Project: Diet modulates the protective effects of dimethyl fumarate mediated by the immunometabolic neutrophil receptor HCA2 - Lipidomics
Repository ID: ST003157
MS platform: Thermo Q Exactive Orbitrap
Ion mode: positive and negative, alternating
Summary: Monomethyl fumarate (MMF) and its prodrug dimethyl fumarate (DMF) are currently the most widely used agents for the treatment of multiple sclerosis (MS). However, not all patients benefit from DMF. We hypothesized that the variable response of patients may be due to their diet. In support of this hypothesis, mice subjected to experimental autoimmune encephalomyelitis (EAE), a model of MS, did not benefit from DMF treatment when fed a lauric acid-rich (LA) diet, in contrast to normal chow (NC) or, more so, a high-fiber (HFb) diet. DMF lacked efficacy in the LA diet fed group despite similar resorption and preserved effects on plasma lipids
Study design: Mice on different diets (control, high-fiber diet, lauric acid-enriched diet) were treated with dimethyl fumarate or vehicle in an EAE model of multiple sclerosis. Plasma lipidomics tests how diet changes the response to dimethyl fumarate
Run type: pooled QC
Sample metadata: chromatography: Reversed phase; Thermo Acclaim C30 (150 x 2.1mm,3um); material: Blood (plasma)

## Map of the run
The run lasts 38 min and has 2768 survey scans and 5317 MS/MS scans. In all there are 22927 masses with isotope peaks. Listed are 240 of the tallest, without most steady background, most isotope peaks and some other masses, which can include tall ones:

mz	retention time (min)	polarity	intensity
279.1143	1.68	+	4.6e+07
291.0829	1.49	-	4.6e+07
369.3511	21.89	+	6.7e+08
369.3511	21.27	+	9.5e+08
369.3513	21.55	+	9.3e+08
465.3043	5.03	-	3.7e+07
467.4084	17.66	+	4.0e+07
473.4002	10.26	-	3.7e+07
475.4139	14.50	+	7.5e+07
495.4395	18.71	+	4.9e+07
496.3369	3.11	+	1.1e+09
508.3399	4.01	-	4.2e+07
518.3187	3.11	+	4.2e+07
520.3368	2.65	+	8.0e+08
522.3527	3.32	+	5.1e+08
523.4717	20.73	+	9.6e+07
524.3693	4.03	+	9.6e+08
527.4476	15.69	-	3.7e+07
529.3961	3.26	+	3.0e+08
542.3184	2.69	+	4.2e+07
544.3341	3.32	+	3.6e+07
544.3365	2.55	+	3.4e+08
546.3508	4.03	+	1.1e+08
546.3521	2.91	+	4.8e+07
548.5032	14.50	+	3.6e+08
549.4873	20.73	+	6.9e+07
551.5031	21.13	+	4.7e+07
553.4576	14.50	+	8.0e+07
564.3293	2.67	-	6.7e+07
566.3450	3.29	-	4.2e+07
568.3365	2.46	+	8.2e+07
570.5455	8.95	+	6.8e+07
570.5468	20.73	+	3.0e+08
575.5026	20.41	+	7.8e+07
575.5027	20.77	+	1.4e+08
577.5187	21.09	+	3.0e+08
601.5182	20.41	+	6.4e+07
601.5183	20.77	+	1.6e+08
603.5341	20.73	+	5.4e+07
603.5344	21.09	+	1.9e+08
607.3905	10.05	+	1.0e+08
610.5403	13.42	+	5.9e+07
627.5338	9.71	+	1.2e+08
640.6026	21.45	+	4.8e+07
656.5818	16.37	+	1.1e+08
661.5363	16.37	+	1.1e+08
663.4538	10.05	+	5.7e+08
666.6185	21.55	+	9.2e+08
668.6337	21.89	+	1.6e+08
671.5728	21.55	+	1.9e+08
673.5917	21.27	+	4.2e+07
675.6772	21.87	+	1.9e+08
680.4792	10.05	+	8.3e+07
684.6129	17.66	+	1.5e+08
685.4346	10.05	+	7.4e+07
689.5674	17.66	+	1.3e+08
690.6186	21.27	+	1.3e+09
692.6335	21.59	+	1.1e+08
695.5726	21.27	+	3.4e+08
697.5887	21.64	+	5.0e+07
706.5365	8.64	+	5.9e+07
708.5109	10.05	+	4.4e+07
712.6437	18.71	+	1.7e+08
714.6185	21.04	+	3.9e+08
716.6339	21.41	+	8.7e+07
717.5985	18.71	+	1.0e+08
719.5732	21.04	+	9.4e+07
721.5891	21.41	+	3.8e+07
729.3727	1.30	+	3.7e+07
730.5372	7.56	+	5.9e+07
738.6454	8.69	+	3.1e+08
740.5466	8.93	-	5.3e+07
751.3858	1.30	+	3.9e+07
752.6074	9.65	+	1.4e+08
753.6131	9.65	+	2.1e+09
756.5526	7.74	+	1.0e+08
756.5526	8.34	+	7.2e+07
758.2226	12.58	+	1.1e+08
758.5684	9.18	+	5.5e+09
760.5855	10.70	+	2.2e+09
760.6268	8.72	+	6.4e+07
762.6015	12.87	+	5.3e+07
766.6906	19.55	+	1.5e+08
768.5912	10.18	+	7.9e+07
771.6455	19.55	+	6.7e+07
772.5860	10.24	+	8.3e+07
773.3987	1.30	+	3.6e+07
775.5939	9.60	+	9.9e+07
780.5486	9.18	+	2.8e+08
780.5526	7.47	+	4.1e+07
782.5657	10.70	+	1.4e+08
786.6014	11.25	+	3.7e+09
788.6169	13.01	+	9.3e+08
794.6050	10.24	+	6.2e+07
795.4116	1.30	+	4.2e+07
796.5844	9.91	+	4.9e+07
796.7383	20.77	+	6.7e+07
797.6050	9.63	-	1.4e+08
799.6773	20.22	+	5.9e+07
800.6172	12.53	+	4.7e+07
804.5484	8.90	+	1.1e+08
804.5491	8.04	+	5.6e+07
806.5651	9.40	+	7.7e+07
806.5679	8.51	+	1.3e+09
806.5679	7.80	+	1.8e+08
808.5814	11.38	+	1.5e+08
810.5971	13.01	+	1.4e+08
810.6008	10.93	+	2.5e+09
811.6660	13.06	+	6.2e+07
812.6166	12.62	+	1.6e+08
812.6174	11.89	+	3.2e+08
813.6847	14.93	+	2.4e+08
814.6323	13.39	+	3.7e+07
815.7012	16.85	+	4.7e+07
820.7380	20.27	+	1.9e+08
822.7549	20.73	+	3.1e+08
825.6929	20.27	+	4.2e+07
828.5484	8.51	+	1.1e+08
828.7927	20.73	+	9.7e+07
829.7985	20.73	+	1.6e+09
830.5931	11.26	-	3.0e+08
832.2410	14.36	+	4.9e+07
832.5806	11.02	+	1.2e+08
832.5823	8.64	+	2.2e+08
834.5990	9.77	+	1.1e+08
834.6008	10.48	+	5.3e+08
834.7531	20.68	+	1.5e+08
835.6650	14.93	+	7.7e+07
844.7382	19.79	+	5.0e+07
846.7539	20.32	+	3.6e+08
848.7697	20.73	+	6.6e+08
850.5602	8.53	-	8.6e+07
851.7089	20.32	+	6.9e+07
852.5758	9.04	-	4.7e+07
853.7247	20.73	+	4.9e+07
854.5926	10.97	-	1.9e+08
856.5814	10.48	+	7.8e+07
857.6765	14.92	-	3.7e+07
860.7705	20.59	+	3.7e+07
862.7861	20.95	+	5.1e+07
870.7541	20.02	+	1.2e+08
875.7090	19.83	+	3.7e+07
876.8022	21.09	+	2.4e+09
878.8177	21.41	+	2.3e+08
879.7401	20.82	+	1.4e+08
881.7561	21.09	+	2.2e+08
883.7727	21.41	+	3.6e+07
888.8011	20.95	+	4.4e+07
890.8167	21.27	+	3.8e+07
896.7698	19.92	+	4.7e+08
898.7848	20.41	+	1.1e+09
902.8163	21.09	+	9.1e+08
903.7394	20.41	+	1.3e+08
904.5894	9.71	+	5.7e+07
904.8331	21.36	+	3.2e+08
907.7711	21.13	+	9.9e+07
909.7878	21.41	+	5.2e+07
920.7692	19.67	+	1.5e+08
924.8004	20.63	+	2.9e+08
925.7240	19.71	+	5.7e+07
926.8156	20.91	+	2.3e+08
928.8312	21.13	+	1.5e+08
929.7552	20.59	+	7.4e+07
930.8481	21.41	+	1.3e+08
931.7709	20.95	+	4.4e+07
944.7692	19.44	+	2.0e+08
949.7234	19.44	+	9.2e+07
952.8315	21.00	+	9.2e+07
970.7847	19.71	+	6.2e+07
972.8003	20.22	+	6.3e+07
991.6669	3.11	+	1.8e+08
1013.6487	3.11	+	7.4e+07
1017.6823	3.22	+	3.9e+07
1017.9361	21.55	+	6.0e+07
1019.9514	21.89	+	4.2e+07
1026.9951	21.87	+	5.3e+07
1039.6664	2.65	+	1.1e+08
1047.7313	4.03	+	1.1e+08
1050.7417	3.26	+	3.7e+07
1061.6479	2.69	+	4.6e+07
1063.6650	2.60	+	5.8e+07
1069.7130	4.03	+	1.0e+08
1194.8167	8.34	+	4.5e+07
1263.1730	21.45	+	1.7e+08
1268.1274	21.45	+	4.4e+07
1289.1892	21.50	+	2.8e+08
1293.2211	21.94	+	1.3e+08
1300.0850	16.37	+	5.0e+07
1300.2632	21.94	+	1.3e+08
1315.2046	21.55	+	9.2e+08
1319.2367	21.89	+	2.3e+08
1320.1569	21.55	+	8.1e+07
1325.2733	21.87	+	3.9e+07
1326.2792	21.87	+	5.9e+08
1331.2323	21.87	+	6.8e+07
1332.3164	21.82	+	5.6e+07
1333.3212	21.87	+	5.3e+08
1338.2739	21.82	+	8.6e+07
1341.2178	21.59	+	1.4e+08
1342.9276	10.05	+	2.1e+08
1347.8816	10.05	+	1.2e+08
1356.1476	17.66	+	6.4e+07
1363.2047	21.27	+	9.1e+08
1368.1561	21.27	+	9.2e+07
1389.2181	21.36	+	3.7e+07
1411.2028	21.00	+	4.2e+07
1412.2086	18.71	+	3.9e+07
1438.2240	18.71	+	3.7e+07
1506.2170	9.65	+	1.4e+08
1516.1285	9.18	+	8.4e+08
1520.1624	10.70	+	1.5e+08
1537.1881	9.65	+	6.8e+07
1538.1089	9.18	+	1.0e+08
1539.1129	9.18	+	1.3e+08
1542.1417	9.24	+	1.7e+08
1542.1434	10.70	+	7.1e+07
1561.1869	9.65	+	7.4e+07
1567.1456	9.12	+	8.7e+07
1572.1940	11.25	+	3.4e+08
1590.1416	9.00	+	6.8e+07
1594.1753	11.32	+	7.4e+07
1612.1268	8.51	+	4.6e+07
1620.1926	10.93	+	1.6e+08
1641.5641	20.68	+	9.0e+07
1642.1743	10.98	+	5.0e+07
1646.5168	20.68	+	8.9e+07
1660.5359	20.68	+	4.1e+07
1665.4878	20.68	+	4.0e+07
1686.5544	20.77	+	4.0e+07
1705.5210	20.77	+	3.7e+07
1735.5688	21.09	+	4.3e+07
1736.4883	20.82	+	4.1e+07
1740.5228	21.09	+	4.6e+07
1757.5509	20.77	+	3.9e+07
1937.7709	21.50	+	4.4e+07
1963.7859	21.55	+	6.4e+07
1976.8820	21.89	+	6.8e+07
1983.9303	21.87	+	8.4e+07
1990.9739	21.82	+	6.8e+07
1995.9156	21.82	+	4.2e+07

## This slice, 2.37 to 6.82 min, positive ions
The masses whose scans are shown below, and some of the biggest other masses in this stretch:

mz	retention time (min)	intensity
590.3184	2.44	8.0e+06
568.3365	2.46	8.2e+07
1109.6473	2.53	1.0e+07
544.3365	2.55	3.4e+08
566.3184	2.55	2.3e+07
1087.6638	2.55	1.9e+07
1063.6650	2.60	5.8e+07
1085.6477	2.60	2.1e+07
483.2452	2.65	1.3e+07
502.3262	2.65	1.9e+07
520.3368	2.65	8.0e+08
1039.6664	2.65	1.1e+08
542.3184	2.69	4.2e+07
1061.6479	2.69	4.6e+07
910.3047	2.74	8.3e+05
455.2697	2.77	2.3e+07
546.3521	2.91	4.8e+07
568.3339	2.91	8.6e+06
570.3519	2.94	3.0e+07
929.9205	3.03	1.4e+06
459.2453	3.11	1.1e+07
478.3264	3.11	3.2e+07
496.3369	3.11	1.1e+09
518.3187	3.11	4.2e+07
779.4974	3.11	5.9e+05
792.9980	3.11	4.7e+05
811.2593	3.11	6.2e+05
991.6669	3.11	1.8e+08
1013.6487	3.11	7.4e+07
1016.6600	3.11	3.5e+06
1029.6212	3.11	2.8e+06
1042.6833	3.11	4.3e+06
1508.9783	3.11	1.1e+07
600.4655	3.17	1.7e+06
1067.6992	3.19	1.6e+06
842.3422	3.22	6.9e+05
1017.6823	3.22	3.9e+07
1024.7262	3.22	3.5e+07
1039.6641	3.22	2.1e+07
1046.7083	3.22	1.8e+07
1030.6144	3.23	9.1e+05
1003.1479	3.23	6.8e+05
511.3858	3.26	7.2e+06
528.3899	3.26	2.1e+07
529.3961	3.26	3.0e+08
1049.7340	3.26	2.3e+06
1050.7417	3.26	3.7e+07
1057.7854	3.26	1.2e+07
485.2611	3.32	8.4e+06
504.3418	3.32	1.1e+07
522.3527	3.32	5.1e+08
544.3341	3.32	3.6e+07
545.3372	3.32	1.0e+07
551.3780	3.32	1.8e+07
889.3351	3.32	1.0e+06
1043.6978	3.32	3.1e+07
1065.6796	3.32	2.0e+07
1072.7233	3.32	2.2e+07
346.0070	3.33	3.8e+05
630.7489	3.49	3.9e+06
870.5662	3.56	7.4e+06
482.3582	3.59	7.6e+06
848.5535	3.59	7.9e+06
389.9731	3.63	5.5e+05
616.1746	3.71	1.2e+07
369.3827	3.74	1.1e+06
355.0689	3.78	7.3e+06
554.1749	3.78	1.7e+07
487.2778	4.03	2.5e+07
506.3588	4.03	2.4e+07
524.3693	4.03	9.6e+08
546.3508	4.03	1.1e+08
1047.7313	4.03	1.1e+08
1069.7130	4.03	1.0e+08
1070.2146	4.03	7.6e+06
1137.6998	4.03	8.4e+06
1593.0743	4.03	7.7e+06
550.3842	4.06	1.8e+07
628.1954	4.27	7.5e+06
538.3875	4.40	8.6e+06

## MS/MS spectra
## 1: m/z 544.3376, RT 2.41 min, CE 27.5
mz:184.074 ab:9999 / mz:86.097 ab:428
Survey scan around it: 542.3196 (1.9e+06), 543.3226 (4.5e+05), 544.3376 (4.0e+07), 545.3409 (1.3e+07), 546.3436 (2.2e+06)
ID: Tentatively the lipid LPC 20:4 (C28H50NO7P, [M+H]+).
Peak assignments: 86.097 C5H12N+ | 184.074 C5H15NO4P+

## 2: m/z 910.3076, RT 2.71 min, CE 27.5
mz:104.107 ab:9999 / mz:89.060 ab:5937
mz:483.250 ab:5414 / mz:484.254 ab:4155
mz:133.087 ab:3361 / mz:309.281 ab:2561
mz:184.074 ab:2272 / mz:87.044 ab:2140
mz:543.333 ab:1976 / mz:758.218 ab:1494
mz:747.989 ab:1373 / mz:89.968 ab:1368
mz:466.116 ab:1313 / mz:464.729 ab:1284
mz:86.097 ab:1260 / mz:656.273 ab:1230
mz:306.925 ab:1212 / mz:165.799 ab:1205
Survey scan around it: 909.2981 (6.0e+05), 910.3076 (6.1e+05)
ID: Unknown.

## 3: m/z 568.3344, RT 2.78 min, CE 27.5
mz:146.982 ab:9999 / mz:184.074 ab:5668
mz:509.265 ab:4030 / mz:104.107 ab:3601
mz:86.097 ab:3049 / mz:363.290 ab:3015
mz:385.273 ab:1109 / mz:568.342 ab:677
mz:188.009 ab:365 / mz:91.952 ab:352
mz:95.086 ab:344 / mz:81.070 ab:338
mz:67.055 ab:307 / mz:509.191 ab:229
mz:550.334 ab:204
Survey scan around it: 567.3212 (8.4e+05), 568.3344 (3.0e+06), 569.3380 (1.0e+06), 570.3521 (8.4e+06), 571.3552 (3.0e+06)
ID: [M+Na]+ of LPC 20:3, C28H52NO7P.
Peak assignments: 86.097 C5H12N+ | 104.107 C5H14NO+ | 146.982 C2H5NaO4P+ | 509.265 C25H43NaO7P+ (C3H9N lost) | 568.342 C28H52NNaO7P+ (precursor)

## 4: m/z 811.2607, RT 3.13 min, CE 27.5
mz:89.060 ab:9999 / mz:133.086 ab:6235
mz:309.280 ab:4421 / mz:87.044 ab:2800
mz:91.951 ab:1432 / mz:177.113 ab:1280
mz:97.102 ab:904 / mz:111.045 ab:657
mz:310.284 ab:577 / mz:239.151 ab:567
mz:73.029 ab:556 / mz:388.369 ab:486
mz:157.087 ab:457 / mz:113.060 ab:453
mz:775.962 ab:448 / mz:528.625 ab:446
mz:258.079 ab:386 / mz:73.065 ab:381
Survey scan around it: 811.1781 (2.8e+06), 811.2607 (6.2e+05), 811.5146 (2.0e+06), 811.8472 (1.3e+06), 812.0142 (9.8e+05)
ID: Unassigned. The spectrum may be mixed.

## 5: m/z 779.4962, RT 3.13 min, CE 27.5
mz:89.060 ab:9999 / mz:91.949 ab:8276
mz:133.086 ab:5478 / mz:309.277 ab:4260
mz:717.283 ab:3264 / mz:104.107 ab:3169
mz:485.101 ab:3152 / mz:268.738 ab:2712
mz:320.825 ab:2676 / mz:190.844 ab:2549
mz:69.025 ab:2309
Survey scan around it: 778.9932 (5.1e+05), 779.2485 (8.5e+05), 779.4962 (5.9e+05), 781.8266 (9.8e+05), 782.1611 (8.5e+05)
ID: Unknown. The spectrum may be mixed.

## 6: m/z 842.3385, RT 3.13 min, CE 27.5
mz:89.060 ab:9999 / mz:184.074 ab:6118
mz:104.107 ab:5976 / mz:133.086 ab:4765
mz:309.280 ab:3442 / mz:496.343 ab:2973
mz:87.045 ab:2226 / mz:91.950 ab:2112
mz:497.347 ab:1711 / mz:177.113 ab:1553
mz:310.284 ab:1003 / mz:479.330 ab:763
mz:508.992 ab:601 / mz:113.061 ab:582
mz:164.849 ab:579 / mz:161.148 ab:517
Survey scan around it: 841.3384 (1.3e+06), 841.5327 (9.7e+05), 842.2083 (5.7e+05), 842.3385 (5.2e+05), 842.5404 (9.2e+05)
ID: Unknown. The spectrum may be mixed.

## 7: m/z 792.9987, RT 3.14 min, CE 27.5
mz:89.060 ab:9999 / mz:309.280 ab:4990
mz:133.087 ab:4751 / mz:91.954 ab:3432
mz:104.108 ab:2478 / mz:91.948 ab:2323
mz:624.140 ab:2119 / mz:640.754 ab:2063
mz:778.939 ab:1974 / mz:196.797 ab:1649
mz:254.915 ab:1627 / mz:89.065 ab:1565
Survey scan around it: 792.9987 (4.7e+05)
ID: No annotation.

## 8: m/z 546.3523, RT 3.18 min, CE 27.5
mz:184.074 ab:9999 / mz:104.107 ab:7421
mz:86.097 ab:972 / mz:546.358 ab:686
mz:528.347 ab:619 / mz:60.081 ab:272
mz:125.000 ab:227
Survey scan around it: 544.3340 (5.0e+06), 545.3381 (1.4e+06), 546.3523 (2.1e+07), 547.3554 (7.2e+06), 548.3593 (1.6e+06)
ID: This mass peaks at the same time as that of scan 3, and the two masses fit one molecule, C28H52NO7P, as [M+Na]+ there and [M+H]+ here. Level 3: LPC 20:3 | C28H52NO7P | [M+H]+. The chain is known only by its carbons and double bonds.
Peak assignments: 86.097 C5H12N+ | 104.107 C5H14NO+ | 184.074 C5H15NO4P+ | 528.347 C28H51NO6P+ (H2O lost) | 546.358 C28H53NO7P+ (precursor)

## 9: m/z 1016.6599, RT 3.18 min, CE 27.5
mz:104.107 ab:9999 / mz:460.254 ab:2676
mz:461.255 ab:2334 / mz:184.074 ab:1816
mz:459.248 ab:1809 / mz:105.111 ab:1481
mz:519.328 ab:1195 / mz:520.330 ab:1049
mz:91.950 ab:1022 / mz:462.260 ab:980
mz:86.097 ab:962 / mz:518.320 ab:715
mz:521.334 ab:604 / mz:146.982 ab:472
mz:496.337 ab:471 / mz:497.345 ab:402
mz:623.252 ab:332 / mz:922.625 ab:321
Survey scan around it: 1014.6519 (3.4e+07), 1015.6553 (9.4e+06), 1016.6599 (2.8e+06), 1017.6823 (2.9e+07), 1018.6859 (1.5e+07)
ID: Not annotated.

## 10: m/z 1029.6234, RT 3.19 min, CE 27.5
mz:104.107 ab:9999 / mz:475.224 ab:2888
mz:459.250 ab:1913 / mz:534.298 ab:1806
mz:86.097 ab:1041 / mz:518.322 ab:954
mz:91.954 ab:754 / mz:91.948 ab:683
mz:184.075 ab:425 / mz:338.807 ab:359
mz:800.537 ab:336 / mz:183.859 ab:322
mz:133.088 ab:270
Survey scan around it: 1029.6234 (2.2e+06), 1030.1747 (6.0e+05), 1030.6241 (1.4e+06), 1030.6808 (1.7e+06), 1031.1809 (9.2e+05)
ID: Best ion formula, uncertain: C48H100KN2O14P2+. This ion alone may not settle the call.
Peak assignments: 86.097 C5H12N+ | 104.107 C5H14NO+

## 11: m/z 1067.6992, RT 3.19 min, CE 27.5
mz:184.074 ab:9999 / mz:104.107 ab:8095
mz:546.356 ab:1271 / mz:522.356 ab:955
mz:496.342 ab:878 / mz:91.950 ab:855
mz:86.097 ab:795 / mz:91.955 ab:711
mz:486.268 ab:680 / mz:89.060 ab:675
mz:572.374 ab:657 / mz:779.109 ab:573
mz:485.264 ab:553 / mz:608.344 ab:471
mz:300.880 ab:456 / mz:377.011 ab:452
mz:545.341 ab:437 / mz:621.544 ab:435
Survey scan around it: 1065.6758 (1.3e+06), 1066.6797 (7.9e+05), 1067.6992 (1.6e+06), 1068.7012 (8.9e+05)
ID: Tentatively the lipid LPC 19:2 (C27H52NO7P, [2M+H]+). This ion alone may not settle the call.
Peak assignments: 86.097 C5H12N+ | 104.107 C5H14NO+ | 184.074 C5H15NO4P+

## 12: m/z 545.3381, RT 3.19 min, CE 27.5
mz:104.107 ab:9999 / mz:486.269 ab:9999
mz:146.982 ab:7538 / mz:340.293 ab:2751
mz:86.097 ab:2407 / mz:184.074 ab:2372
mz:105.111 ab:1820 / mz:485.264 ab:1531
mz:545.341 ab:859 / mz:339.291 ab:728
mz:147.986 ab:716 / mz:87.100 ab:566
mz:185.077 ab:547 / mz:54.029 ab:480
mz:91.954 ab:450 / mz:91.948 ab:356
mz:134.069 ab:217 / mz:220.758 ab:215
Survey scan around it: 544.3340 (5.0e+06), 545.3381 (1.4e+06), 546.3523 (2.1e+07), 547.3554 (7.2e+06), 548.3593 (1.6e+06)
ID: Probably LPC 18:1, C26H52NO7P, as [M+Na]+. The selected precursor is its M+1 isotope peak.

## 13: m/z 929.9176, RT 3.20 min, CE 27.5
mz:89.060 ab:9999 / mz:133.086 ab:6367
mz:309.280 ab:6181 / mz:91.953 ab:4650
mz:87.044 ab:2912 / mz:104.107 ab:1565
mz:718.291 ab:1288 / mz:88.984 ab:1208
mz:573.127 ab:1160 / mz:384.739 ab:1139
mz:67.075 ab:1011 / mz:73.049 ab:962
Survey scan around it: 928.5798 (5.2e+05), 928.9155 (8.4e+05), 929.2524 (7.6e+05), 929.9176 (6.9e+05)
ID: Not annotated.

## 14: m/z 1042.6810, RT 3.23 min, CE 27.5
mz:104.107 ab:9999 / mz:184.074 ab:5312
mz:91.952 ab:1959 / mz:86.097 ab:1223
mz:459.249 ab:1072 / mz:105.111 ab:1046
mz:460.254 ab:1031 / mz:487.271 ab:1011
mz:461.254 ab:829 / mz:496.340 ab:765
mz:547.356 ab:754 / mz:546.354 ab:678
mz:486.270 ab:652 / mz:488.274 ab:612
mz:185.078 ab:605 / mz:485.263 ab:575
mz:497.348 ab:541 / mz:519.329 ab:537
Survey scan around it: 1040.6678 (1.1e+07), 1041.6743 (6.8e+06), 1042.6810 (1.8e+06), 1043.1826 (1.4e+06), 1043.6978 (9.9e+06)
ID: Not annotated.

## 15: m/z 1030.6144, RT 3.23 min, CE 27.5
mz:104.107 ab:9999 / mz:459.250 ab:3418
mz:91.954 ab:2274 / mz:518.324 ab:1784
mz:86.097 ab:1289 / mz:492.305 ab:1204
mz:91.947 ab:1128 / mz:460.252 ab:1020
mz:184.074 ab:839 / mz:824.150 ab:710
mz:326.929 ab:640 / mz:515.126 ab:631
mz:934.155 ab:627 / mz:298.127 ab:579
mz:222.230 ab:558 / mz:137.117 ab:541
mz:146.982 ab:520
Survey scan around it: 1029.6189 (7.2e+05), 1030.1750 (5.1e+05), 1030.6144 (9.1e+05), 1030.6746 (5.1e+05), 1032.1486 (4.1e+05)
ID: Unassigned. The spectrum may be mixed.

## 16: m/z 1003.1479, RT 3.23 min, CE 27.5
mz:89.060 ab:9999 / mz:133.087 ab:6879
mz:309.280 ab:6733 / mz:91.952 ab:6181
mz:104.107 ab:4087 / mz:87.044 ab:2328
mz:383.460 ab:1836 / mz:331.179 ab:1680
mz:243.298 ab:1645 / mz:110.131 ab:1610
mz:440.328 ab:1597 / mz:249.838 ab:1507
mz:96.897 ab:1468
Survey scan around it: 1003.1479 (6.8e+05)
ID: Not annotated.

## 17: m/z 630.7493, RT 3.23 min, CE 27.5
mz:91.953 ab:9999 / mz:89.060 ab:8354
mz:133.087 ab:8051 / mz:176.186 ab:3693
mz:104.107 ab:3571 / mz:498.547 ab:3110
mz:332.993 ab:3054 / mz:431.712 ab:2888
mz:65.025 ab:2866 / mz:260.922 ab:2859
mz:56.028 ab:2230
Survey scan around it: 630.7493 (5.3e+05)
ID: Not annotated.

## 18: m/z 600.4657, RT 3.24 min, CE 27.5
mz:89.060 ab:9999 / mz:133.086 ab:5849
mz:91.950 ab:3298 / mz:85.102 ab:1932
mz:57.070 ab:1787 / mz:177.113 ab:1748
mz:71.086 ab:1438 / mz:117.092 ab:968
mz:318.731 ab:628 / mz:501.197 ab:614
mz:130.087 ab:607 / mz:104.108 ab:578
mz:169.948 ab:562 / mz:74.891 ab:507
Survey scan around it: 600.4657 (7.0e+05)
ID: Likely Polidocanol, CCCCCCCCCCCCOCCOCCOCCOCCOCCOCCOCCOCCOCCO or a close isomer (C30H62O10, [M+NH4]+).
Peak assignments: 57.070 C4H9+ | 71.086 C5H11+ | 85.102 C6H13+ | 89.060 C4H9O2+ | 117.092 C6H13O2+ | 133.086 C6H13O3+ | 177.113 C8H17O4+

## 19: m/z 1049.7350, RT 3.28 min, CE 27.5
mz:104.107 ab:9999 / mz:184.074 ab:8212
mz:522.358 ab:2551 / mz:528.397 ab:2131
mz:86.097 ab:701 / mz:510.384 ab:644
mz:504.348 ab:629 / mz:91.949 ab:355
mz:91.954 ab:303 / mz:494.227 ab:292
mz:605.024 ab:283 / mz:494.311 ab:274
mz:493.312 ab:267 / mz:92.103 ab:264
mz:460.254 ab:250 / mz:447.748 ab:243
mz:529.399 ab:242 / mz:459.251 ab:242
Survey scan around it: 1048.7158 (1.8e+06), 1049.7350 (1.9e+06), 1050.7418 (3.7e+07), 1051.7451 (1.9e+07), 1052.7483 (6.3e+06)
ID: Not annotated.

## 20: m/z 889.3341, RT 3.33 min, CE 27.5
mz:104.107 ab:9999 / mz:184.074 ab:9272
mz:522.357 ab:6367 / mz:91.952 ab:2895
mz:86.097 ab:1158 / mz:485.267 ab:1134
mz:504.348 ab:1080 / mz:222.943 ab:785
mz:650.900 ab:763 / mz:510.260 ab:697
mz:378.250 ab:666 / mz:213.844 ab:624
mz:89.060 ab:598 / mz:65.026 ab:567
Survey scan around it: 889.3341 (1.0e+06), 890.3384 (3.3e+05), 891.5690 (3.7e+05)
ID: Unknown.

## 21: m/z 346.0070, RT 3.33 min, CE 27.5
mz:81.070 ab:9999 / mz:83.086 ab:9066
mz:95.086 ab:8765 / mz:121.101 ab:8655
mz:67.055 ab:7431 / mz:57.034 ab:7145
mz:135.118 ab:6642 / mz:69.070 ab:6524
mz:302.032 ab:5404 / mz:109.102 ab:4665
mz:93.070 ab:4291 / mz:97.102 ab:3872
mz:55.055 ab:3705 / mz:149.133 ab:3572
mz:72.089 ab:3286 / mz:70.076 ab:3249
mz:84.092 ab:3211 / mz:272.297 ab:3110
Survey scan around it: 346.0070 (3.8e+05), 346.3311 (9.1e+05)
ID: Candidate ion formulas, none certain: C16H13BrNO3+ 0.11. The spectrum may be mixed.

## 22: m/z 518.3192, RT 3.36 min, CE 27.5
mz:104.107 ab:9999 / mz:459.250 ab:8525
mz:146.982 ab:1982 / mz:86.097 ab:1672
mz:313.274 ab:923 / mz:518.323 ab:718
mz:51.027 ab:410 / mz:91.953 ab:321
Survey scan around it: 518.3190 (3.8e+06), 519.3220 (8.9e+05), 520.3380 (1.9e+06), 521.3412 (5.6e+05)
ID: [M+Na]+ of LPC 16:0, C24H50NO7P; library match, given at the level the spectrum supports. The spectrum gives chain length, not branching or attachment site. Compound class: lysophosphatidylcholine.
Peak assignments: 86.097 C5H12N+ | 104.107 C5H14NO+ | 146.982 C2H5NaO4P+ | 313.274 C19H37O3+ | 459.250 C21H41NaO7P+ (C3H9N lost) | 518.323 C24H50NNaO7P+ (precursor)

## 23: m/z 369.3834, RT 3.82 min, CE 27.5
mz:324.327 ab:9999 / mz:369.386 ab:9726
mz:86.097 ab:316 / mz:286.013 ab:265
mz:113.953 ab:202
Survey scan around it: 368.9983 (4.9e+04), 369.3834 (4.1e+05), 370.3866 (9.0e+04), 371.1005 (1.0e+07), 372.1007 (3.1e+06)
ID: Composition C23H49N2O+; not identified further.
Ranked candidates for C23H48N2O [M+H]+: Stearamidopropyl dimethylamine, CCCCCCCCCCCCCCCCCC(=O)NCCCN(C)C: 0.39 | N-[3-(dimethylamino)propyl]-16-methylheptadecanamide, CC(C)CCCCCCCCCCCCCCC(=O)NCCCN(C)C: 0.22 | N-[1-(dimethylamino)propan-2-yl]octadecanamide, CCCCCCCCCCCCCCCCCC(=O)NC(C)CN(C)C: 0.03 | other: 0.36
Peak assignments: 324.327 C21H42NO+ (C2H7N lost) | 369.386 C23H49N2O+ (precursor)

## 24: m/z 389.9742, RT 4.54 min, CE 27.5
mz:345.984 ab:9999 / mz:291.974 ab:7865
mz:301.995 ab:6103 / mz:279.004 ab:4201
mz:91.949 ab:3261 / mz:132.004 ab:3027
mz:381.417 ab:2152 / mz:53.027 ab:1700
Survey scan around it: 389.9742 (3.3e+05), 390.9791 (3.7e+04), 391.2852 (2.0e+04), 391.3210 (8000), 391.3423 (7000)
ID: Reads as inorganic or metal-containing ion.

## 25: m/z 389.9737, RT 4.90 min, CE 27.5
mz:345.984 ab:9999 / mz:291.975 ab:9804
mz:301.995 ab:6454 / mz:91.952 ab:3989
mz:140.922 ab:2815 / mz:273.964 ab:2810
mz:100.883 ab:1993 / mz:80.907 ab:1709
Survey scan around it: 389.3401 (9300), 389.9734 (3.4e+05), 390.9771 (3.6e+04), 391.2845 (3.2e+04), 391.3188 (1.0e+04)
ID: Reads as inorganic or metal-containing ion.

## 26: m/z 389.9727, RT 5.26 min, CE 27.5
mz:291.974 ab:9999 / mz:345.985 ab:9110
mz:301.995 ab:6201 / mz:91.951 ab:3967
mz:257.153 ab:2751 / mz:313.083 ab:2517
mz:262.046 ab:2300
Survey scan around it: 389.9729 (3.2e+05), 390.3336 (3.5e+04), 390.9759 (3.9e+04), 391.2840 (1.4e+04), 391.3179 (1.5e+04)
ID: Reads as inorganic or metal-containing ion.

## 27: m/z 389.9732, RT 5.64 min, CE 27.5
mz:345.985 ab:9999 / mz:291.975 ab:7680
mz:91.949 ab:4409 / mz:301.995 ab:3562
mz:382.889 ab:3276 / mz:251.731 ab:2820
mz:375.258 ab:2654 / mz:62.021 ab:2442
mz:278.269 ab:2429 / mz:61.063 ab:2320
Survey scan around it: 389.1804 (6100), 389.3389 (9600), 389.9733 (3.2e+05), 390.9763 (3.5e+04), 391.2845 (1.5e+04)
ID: Reads as inorganic or metal-containing ion.

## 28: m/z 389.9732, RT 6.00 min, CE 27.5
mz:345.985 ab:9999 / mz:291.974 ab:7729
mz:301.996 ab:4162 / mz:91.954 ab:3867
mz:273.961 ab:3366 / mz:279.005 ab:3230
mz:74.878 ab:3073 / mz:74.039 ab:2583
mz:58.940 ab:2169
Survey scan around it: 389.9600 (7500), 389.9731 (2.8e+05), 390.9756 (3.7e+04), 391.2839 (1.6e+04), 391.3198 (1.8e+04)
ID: Reads as inorganic or metal-containing ion.

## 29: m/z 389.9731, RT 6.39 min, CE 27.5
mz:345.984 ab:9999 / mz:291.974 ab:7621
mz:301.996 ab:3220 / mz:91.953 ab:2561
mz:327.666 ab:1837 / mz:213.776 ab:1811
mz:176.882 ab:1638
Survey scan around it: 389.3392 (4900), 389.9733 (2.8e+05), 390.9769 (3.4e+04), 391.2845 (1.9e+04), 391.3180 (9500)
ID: Reads as inorganic or metal-containing ion.

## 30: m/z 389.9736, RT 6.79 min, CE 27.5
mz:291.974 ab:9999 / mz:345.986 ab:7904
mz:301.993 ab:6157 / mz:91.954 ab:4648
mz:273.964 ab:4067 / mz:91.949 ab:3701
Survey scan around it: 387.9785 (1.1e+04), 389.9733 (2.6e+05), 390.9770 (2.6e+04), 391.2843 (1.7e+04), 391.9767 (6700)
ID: Reads as inorganic or metal-containing ion.

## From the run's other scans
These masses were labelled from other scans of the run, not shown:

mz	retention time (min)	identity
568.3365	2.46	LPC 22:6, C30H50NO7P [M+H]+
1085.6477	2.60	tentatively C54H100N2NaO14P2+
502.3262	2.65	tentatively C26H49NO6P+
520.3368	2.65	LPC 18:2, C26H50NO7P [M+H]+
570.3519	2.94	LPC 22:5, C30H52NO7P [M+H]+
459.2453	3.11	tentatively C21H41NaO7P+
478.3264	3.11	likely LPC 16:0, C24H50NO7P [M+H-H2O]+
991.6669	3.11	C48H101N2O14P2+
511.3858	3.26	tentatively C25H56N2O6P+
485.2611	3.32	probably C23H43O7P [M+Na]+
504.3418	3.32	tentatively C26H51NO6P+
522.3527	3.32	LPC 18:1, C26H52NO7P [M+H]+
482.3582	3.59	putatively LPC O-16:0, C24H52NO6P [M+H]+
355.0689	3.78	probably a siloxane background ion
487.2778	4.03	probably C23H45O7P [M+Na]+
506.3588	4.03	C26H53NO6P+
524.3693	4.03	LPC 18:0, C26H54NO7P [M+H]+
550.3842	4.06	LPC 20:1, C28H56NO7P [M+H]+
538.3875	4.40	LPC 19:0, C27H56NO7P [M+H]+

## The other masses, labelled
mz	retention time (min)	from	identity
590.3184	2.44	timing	probably [M+Na]+ of the molecule that gives 568.3365 (LPC 22:6)
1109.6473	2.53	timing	probably [2M+Na]+ of the molecule that gives 544.3365 (tentatively LPC 20:4)
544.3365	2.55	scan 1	tentatively LPC 20:4, C28H50NO7P [M+H]+
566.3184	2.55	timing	probably [M+Na]+ of the molecule that gives 544.3365 (tentatively LPC 20:4)
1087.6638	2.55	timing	probably [2M+H]+ of the molecule that gives 544.3365 (tentatively LPC 20:4)
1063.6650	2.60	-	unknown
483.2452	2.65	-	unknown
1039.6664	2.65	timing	probably [2M+H]+ of the molecule that gives 520.3368 (LPC 18:2)
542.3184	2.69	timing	probably [M+Na]+ of the molecule that gives 520.3368 (LPC 18:2)
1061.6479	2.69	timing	probably [2M+Na]+ of the molecule that gives 520.3368 (LPC 18:2)
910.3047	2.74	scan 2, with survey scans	probably an isotope peak of 909.2997
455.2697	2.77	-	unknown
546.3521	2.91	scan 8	LPC 20:3, C28H52NO7P [M+H]+
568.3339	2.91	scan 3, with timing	probably [M+Na]+ of the molecule that gives 546.3521 (LPC 20:3)
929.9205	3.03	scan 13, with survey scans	probably an isotope peak of 928.5808
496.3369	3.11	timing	probably [M+H]+ of the molecule that gives 518.3187 (putatively LPC 16:0)
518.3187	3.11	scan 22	putatively LPC 16:0, C24H50NO7P [M+Na]+
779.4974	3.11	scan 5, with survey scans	probably an isotope peak of 777.5013
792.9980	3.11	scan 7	unknown
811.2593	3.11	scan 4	unknown
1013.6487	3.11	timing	probably [2M+Na]+ of the molecule that gives 518.3187 (putatively LPC 16:0)
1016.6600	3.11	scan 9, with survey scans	probably an isotope peak of 1013.6487
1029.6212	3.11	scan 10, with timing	probably [2M+K]+ of the molecule that gives 518.3187 (putatively LPC 16:0)
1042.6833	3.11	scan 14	unknown
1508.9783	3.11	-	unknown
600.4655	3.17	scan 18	likely Polidocanol or an isomer, C30H62O10 [M+NH4]+, usually a lab contaminant
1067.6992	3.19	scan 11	tentatively LPC 19:2, C27H52NO7P [2M+H]+
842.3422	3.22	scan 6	unknown
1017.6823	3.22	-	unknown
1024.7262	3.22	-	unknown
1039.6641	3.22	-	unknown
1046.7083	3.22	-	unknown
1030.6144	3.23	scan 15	unknown
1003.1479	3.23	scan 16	unknown
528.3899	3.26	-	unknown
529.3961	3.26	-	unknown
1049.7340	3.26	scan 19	unknown
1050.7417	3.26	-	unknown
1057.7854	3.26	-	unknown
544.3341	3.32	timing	probably [M+Na]+ of the molecule that gives 522.3527 (LPC 18:1)
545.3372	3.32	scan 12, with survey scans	probably an isotope peak of 544.3341
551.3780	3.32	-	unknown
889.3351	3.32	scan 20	unknown
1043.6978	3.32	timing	probably [2M+H]+ of the molecule that gives 522.3527 (LPC 18:1)
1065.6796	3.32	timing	probably [2M+Na]+ of the molecule that gives 522.3527 (LPC 18:1)
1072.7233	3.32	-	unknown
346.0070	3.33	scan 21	unknown
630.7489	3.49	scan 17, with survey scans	probably an isotope peak of 630.4146
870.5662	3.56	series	likely an ethoxylated polymer, in a series 44.026 Da apart in neutral mass
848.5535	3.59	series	likely an ethoxylated polymer, in a series 44.026 Da apart in neutral mass
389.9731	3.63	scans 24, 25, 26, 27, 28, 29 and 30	probably an inorganic or metal-containing ion
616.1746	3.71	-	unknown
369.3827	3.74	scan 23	C23H49N2O+
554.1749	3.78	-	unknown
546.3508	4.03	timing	probably [M+Na]+ of the molecule that gives 524.3693 (LPC 18:0)
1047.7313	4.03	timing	probably [2M+H]+ of the molecule that gives 524.3693 (LPC 18:0)
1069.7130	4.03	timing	probably [2M+Na]+ of the molecule that gives 524.3693 (LPC 18:0)
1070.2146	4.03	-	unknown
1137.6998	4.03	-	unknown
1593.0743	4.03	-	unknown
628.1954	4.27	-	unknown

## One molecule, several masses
- At 2.46 min, 2 masses probably come from one molecule, LPC 22:6 (C30H50NO7P): 568.3365 [M+H]+ and 590.3184 [M+Na]+.
- At 2.55 min, 4 masses probably come from one molecule, tentatively LPC 20:4 (C28H50NO7P): 544.3365 [M+H]+, 566.3184 [M+Na]+, 1087.6638 [2M+H]+ and 1109.6473 [2M+Na]+.
- At 2.65 min, 4 masses probably come from one molecule, LPC 18:2 (C26H50NO7P): 520.3368 [M+H]+, 542.3184 [M+Na]+, 1039.6664 [2M+H]+ and 1061.6479 [2M+Na]+.
- At 2.91 min, 2 masses probably come from one molecule, LPC 20:3 (C28H52NO7P): 546.3521 [M+H]+ and 568.3339 [M+Na]+.
- At 3.11 min, 4 masses probably come from one molecule, putatively LPC 16:0 (C24H50NO7P): 518.3187 [M+Na]+, 496.3369 [M+H]+, 1013.6487 [2M+Na]+ and 1029.6212 [2M+K]+.
- At 3.32 min, 4 masses probably come from one molecule, LPC 18:1 (C26H52NO7P): 522.3527 [M+H]+, 544.3341 [M+Na]+, 1043.6978 [2M+H]+ and 1065.6796 [2M+Na]+.
- At 4.03 min, 4 masses probably come from one molecule, LPC 18:0 (C26H54NO7P): 524.3693 [M+H]+, 546.3508 [M+Na]+, 1047.7313 [2M+H]+ and 1069.7130 [2M+Na]+.